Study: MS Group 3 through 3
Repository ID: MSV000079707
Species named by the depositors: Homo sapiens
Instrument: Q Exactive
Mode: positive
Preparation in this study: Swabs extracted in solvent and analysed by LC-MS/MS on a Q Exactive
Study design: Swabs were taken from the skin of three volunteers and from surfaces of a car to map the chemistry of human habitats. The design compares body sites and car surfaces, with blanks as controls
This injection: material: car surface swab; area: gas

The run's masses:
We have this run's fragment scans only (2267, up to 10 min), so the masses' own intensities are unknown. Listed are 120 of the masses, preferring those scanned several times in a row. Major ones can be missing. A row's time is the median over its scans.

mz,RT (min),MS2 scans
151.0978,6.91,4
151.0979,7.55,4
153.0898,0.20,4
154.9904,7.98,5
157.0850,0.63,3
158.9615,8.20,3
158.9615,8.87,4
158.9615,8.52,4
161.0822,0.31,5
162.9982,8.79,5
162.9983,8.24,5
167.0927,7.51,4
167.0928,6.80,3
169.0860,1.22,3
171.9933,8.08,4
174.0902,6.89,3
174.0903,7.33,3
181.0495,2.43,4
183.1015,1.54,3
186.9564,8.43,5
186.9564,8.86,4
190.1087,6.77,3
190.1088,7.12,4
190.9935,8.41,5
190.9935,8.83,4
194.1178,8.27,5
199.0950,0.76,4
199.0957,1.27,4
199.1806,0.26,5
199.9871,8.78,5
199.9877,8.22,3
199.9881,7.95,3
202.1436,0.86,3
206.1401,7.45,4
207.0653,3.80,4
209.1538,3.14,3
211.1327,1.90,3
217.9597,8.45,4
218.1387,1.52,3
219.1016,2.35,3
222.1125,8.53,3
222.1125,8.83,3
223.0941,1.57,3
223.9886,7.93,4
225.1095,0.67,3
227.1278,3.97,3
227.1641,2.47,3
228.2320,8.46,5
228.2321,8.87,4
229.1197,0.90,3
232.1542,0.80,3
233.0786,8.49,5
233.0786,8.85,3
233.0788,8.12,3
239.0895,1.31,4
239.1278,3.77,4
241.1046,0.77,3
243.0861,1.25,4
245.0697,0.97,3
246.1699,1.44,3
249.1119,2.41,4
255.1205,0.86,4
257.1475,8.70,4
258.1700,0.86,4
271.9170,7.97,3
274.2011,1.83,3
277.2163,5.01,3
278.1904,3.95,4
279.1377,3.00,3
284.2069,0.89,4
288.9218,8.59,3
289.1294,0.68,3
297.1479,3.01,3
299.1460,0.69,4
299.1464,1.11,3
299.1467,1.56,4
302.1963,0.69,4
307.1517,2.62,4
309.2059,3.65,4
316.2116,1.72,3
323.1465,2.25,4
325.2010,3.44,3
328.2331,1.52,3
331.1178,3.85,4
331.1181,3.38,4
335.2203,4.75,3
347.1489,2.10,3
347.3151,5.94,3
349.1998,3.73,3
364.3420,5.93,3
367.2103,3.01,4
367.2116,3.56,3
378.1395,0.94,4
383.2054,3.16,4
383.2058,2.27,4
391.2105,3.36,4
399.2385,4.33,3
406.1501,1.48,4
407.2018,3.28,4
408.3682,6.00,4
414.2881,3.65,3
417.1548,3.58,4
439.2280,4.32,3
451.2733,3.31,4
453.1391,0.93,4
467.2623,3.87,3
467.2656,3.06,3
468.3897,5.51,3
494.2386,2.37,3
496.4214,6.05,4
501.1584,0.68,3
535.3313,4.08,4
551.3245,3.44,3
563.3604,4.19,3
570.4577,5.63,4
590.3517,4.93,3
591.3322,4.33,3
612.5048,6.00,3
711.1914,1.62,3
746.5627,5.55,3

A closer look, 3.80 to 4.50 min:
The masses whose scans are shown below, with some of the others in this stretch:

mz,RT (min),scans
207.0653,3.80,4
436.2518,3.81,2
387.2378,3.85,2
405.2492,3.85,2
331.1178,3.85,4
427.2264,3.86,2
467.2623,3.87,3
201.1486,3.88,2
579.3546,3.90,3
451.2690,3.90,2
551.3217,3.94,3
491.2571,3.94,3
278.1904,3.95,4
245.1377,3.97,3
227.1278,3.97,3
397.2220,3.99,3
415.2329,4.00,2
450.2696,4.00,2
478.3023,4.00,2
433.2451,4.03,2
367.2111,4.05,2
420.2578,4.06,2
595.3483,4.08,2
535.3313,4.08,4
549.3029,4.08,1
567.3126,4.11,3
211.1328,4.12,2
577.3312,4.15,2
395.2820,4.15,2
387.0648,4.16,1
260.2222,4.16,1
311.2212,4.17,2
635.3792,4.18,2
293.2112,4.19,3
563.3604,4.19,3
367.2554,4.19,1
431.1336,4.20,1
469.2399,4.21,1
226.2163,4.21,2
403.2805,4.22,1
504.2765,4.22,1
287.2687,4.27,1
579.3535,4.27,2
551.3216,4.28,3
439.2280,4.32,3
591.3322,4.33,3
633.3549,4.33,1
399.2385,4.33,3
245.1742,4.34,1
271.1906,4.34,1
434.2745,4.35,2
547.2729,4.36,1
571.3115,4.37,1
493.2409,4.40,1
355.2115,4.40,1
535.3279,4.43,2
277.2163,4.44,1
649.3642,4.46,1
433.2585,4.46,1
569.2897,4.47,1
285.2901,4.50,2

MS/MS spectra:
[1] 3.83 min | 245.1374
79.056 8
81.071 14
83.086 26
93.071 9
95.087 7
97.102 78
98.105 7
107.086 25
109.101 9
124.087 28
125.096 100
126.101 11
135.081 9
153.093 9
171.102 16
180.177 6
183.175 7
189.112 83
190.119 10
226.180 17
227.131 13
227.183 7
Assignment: By mass alone: 171.102 C9H15O3+, 124.087 C6H10N3+, 109.101 C8H13+, 107.086 C8H11+, 97.102 C7H13+, 83.086 C6H11+. Ranked ion formulas (unconfirmed): C12H21O5+ 0.17. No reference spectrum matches.

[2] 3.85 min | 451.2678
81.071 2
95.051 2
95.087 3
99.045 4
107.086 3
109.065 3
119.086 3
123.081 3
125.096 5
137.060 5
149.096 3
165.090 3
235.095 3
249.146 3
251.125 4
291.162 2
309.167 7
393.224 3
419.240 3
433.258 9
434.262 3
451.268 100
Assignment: Neutral losses: H2O to 433.258. By mass alone: 149.096 C10H13O+, 119.086 C9H11+, 109.065 C7H9O+, 107.086 C8H11+, 99.045 C5H7O2+, 81.071 C6H9+. Ranked ion formulas (unconfirmed): C23H40NaO7+ 0.34. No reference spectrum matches.

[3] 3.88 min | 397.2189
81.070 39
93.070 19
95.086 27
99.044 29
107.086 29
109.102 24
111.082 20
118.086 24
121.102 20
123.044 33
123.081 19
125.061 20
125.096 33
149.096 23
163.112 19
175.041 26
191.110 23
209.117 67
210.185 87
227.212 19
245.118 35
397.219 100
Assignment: By mass alone: 163.112 C11H15O+, 149.096 C10H13O+, 123.044 C7H7O2+, 121.102 C9H13+, 118.086 C5H12NO2+, 109.102 C8H13+, 107.086 C8H11+, 99.044 C5H7O2+, 95.086 C7H11+, 93.070 C7H9+, 81.070 C6H9+. No formula scored well. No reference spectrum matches.

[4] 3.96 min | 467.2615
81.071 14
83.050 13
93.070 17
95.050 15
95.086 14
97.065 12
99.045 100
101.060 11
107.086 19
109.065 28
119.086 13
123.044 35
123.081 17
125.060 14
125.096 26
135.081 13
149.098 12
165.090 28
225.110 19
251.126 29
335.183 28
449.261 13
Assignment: By mass alone: 135.081 C9H11O+, 125.060 C7H9O2+, 119.086 C9H11+, 109.065 C7H9O+, 107.086 C8H11+, 101.060 C5H9O2+, 99.045 C5H7O2+, 97.065 C6H9O+, 95.086 C7H11+, 95.050 C6H7O+, 93.070 C7H9+, 83.050 C5H7O+, 81.071 C6H9+. Ranked ion formulas (unconfirmed): C23H40NaO8+ 0.18. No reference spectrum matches.

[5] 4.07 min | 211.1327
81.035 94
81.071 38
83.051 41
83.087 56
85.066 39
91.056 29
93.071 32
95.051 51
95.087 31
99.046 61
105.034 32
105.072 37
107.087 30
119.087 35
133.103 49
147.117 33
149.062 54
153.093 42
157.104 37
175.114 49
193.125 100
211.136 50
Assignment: Neutral losses: CH2O2 + H2O to 147.117. By mass alone: 147.117 C11H15+. No formula scored well. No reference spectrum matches.

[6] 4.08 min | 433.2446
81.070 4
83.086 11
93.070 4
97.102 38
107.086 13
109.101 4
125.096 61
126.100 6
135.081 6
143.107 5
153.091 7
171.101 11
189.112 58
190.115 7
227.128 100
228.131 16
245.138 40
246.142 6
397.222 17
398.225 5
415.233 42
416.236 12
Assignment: Likely magnesium adduct ion: MgC18H39N3O5S+. Estimated probability 0.54.

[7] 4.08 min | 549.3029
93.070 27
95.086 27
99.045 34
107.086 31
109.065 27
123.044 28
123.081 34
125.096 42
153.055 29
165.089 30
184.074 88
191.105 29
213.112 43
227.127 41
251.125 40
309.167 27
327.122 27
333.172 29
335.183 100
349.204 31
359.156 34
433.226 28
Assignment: By mass alone: 153.055 C8H9O3+, 109.065 C7H9O+, 107.086 C8H11+, 99.045 C5H7O2+, 95.086 C7H11+, 93.070 C7H9+. No formula scored well. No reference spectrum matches.

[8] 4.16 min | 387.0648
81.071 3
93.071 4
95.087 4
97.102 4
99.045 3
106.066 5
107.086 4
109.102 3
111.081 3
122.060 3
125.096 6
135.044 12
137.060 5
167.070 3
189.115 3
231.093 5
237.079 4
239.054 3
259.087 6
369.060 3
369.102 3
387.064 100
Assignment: By mass alone: 122.060 C7H8NO+, 111.081 C7H11O+, 109.102 C8H13+, 107.086 C8H11+, 106.066 C7H8N+, 99.045 C5H7O2+, 97.102 C7H13+. Ranked ion formulas (unconfirmed): C18H15N2O6S+ 0.26. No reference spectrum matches.

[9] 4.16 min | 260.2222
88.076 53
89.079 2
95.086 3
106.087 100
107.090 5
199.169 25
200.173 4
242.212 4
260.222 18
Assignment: Likely N,N-bis(2-hydroxyethyl)decanamide, CCCCCCCCCC(=O)N(CCO)CCO (C14H29NO3, [M+H]+). Estimated probability 0.77.
Assigned peaks: 88.076 C4H10NO+ | 106.087 C4H12NO2+ | 199.169 C12H23O2+ | 260.222 C14H30NO3+ precursor
Possible structures for C14H29NO3 [M+H]+ (probability): N,N-bis(2-hydroxyethyl)decanamide, CCCCCCCCCC(=O)N(CCO)CCO: 0.77 | not listed: 0.23

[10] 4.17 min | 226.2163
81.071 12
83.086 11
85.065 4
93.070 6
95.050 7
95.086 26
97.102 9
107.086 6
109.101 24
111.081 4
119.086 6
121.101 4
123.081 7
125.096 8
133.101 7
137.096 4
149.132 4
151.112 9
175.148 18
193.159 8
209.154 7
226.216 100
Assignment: Tentative composition C14H28NO+. This scan alone may not settle the call. Estimated probability 0.81.
Assigned peaks: 81.071 C6H9+ | 83.086 C6H11+ | 85.065 C5H9O+ | 93.070 C7H9+ | 95.050 C6H7O+ | 95.086 C7H11+ | 97.102 C7H13+ | 107.086 C8H11+ | 109.101 C8H13+ | 111.081 C7H11O+ | 119.086 C9H11+ | 121.101 C9H13+ | 149.132 C11H17+ | 226.216 C14H28NO+ precursor

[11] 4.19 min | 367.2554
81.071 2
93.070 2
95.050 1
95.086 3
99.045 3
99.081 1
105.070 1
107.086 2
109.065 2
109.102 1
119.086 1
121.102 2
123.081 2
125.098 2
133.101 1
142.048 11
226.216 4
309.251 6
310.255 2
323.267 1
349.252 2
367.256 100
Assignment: Likely formula C18H36N2O4 ([M+Na]+, ion C18H36N2NaO4+). Estimated probability 0.86.
Assigned peaks: 81.071 C6H9+ | 93.070 C7H9+ | 95.050 C6H7O+ | 95.086 C7H11+ | 99.045 C5H7O2+ | 99.081 C6H11O+ | 105.070 C8H9+ | 107.086 C8H11+ | 109.065 C7H9O+ | 109.102 C8H13+ | 119.086 C9H11+ | 121.102 C9H13+ | 133.101 C10H13+ | 142.048 C4H9NNaO3+ | 226.216 C14H28NO+ | 309.251 C16H34N2NaO2+ | 323.267 C17H36N2NaO2+ | 367.256 C18H36N2NaO4+ precursor
Possible structures for C18H36N2O4 [M+Na]+ (probability): CCCCCCCCCCCC(=O)NCCN(CCO)CC(=O)O: 0.45 | not listed: 0.55

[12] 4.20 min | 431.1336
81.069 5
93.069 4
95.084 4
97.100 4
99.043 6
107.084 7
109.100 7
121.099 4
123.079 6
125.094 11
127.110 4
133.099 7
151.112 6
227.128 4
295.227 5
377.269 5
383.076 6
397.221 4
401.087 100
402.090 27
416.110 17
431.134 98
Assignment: Likely formula C22H22O9 ([M+H]+, ion C22H23O9+). This scan alone may not settle the call. Estimated probability 0.92.
Assigned peaks: 151.112 C10H15O+ | 383.076 C20H15O8+ | 401.087 C20H17O9+ | 416.110 C21H20O9+• | 431.134 C22H23O9+ precursor
Possible structures for C22H22O9 [M+H]+ (probability): COc1ccc2c(c1OC)COc1c-2oc2c(OC)c(OC)c(OC)c(OC)c2c1=O: 0.23 | COc1cc2c(cc1OC)-c1oc3c(OC)c(OC)c(OC)c(OC)c3c(=O)c1OC2: 0.07 | not listed: 0.70

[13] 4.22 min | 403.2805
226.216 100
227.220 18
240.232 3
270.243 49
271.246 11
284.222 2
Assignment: Tentative composition C20H39N2O6+. Estimated probability 0.67.
Assigned peaks: 226.216 C14H28NO+ | 270.243 C16H32NO2+
Possible structures for C20H38N2O6 [M+H]+ (probability): CCCCCCCCCCCC(=O)N(CCO)CCN(CC(=O)O)CC(=O)O: 0.28 | CCCCCCCCCCCC(=O)NCCN(CCOCC(=O)O)CC(=O)O: 0.10 | not listed: 0.62

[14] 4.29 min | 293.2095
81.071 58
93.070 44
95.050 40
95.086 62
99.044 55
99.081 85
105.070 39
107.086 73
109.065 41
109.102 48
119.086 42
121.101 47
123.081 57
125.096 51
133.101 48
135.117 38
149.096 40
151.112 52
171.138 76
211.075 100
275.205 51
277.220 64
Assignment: Ion formula C18H29O3+; adduct and structure open. Estimated probability 0.94.
Assigned peaks: 81.071 C6H9+ | 93.070 C7H9+ | 95.050 C6H7O+ | 95.086 C7H11+ | 99.044 C5H7O2+ | 99.081 C6H11O+ | 105.070 C8H9+ | 107.086 C8H11+ | 109.065 C7H9O+ | 109.102 C8H13+ | 119.086 C9H11+ | 121.101 C9H13+ | 133.101 C10H13+ | 135.117 C10H15+ | 149.096 C10H13O+ | 151.112 C10H15O+ | 171.138 C10H19O2+

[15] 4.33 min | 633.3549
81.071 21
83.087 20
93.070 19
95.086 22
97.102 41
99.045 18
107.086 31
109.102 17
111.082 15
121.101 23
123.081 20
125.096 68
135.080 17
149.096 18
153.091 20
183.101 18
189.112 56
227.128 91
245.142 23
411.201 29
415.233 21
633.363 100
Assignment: By mass alone: 149.096 C10H13O+, 135.080 C9H11O+, 121.101 C9H13+, 109.102 C8H13+, 107.086 C8H11+, 99.045 C5H7O2+, 97.102 C7H13+, 95.086 C7H11+, 93.070 C7H9+. Ranked ion formulas (unconfirmed): C35H54O8P+ 0.22. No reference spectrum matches.

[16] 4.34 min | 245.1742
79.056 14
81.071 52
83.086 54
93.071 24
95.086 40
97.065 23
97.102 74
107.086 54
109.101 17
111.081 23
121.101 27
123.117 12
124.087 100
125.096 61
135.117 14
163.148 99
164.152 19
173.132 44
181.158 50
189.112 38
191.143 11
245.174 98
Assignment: [M+H]+ of C13H24O4; a weak lead is Brassylic acid, O=C(O)CCCCCCCCCCCC(=O)O or something close to it. Estimated probability 0.51.
Assigned peaks: 81.071 C6H9+ | 83.086 C6H11+ | 93.071 C7H9+ | 95.086 C7H11+ | 97.065 C6H9O+ | 97.102 C7H13+ | 107.086 C8H11+ | 109.101 C8H13+ | 111.081 C7H11O+ | 121.101 C9H13+ | 123.117 C9H15+ | 135.117 C10H15+ | 163.148 C12H19+ | 173.132 C13H17+ | 181.158 C12H21O+ | 189.112 C9H17O4+ | 191.143 C13H19O+ | 245.174 C13H25O4+ precursor

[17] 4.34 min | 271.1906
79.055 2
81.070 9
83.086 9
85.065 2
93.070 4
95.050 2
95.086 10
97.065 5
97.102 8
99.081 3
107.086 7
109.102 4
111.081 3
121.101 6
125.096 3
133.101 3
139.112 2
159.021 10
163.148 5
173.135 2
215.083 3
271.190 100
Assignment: Ion formula C15H27O4+; adduct and structure open. Estimated probability 1.00.
Assigned peaks: 79.055 C6H7+ | 81.070 C6H9+ | 83.086 C6H11+ | 85.065 C5H9O+ | 93.070 C7H9+ | 95.050 C6H7O+ | 95.086 C7H11+ | 97.065 C6H9O+ | 97.102 C7H13+ | 99.081 C6H11O+ | 107.086 C8H11+ | 109.102 C8H13+ | 111.081 C7H11O+ | 121.101 C9H13+ | 133.101 C10H13+ | 139.112 C9H15O+ | 163.148 C12H19+ | 271.190 C15H27O4+ precursor

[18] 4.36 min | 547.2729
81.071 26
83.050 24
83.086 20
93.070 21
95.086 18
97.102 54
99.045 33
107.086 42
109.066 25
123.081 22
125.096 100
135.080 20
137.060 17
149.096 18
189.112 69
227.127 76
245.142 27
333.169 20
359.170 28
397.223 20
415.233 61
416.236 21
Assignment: By mass alone: 149.096 C10H13O+, 135.080 C9H11O+, 107.086 C8H11+, 99.045 C5H7O2+, 97.102 C7H13+, 95.086 C7H11+, 93.070 C7H9+, 83.086 C6H11+, 83.050 C5H7O+, 81.071 C6H9+. No formula scored well. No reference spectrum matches.

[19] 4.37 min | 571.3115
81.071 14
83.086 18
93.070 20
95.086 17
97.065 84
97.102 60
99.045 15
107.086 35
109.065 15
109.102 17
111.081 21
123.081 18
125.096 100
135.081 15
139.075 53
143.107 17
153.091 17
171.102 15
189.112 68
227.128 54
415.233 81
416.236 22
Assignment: Likely formula C29H46O11 ([M+H]+, ion C29H47O11+). Estimated probability 0.75.
Assigned peaks: 81.071 C6H9+ | 83.086 C6H11+ | 93.070 C7H9+ | 95.086 C7H11+ | 97.065 C6H9O+ | 97.102 C7H13+ | 99.045 C5H7O2+ | 107.086 C8H11+ | 109.065 C7H9O+ | 109.102 C8H13+ | 111.081 C7H11O+ | 135.081 C9H11O+ | 139.075 C8H11O2+ | 143.107 C8H15O2+ | 153.091 C9H13O2+ | 171.102 C9H15O3+ | 189.112 C9H17O4+ | 227.128 C12H19O4+ | 415.233 C21H35O8+

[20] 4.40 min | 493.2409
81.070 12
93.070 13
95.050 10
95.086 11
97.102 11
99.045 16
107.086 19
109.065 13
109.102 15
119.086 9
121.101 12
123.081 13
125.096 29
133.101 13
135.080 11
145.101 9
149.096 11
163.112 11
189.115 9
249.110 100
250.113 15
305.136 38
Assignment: Likely formula C24H38O9 ([M+Na]+, ion C24H38NaO9+). Estimated probability 0.84.
Assigned peaks: 81.070 C6H9+ | 93.070 C7H9+ | 95.050 C6H7O+ | 95.086 C7H11+ | 97.102 C7H13+ | 99.045 C5H7O2+ | 107.086 C8H11+ | 109.065 C7H9O+ | 109.102 C8H13+ | 119.086 C9H11+ | 121.101 C9H13+ | 133.101 C10H13+ | 135.080 C9H11O+ | 145.101 C11H13+ | 149.096 C10H13O+ | 163.112 C11H15O+ | 249.110 C12H18NaO4+ | 305.136 C15H22NaO5+

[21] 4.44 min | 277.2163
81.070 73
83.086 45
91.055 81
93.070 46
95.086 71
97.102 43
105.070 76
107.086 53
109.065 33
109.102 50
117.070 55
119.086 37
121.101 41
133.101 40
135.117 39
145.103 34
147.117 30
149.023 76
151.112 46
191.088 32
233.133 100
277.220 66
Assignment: By mass alone: 151.112 C10H15O+, 147.117 C11H15+, 135.117 C10H15+, 133.101 C10H13+, 121.101 C9H13+, 119.086 C9H11+, 117.070 C9H9+, 109.102 C8H13+, 109.065 C7H9O+, 107.086 C8H11+, 105.070 C8H9+, 97.102 C7H13+, 95.086 C7H11+, 93.070 C7H9+, 91.055 C7H7+, 83.086 C6H11+, 81.070 C6H9+. No formula scored well. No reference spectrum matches.

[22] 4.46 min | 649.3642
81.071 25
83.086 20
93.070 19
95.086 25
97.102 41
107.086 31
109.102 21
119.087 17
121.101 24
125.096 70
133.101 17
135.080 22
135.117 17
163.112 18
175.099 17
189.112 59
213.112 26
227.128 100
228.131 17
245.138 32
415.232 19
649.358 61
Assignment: By mass alone: 163.112 C11H15O+, 135.117 C10H15+, 135.080 C9H11O+, 133.101 C10H13+, 121.101 C9H13+, 109.102 C8H13+, 107.086 C8H11+, 97.102 C7H13+, 95.086 C7H11+, 93.070 C7H9+, 83.086 C6H11+, 81.071 C6H9+. No formula scored well. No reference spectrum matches.

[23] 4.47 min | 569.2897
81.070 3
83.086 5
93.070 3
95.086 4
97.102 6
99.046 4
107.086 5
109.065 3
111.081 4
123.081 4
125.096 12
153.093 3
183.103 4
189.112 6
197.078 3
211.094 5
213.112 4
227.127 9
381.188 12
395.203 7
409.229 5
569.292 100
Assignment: By mass alone: 111.081 C7H11O+, 109.065 C7H9O+, 107.086 C8H11+, 97.102 C7H13+, 95.086 C7H11+, 93.070 C7H9+, 83.086 C6H11+, 81.070 C6H9+. No formula scored well. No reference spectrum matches.

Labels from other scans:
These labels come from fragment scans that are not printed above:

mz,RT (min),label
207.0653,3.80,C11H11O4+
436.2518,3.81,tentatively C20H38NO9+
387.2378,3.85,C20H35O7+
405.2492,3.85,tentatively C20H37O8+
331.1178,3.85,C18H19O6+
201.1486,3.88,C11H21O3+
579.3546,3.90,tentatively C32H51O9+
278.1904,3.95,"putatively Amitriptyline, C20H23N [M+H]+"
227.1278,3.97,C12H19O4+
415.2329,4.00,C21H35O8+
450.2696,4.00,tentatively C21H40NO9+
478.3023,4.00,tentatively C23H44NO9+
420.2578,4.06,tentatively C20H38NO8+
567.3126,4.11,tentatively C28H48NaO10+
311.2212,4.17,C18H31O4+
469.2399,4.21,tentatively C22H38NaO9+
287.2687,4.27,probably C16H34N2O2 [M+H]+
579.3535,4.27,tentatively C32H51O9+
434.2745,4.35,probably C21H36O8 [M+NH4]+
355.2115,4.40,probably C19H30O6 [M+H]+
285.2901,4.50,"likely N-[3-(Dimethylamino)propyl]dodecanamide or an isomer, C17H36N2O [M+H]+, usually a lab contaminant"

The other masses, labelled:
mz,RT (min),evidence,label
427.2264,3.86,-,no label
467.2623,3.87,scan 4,no label
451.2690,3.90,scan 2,no label
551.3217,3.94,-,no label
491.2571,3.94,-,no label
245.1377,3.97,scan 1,no label
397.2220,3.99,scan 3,no label
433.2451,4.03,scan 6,probably a magnesium adduct ion
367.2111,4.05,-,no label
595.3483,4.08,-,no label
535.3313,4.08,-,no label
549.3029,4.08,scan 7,no label
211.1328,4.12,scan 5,no label
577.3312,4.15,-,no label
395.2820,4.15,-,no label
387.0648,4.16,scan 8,no label
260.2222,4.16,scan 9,"likely N,N-bis(2-hydroxyethyl)decanamide, C14H29NO3 [M+H]+, usually a lab contaminant"
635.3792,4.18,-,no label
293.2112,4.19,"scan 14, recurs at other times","C18H29O3+ (perhaps background, or a peak's tail)"
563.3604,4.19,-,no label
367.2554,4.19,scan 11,probably C18H36N2O4 [M+Na]+
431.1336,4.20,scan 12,probably C22H22O9 [M+H]+
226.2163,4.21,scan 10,tentatively C14H28NO+
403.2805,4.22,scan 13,tentatively C20H39N2O6+
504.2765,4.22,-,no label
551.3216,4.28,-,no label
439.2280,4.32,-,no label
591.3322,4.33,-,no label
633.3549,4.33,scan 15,no label
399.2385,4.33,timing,probably [M+H-H2O]+ of the molecule that gives 434.2745 (C21H36O8)
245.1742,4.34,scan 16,"tentatively Brassylic acid or an isomer, C13H24O4 [M+H]+, usually a lab contaminant"
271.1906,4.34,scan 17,C15H27O4+
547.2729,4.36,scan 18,no label
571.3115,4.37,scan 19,probably C29H46O11 [M+H]+
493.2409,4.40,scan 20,probably C24H38O9 [M+Na]+
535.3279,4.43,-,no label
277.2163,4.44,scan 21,no label
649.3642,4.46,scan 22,no label
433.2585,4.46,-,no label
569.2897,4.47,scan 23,no label

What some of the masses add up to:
- At 4.35 min, 2 masses probably come from one molecule, C21H36O8: 434.2745 [M+NH4]+ and 399.2385 [M+H-H2O]+.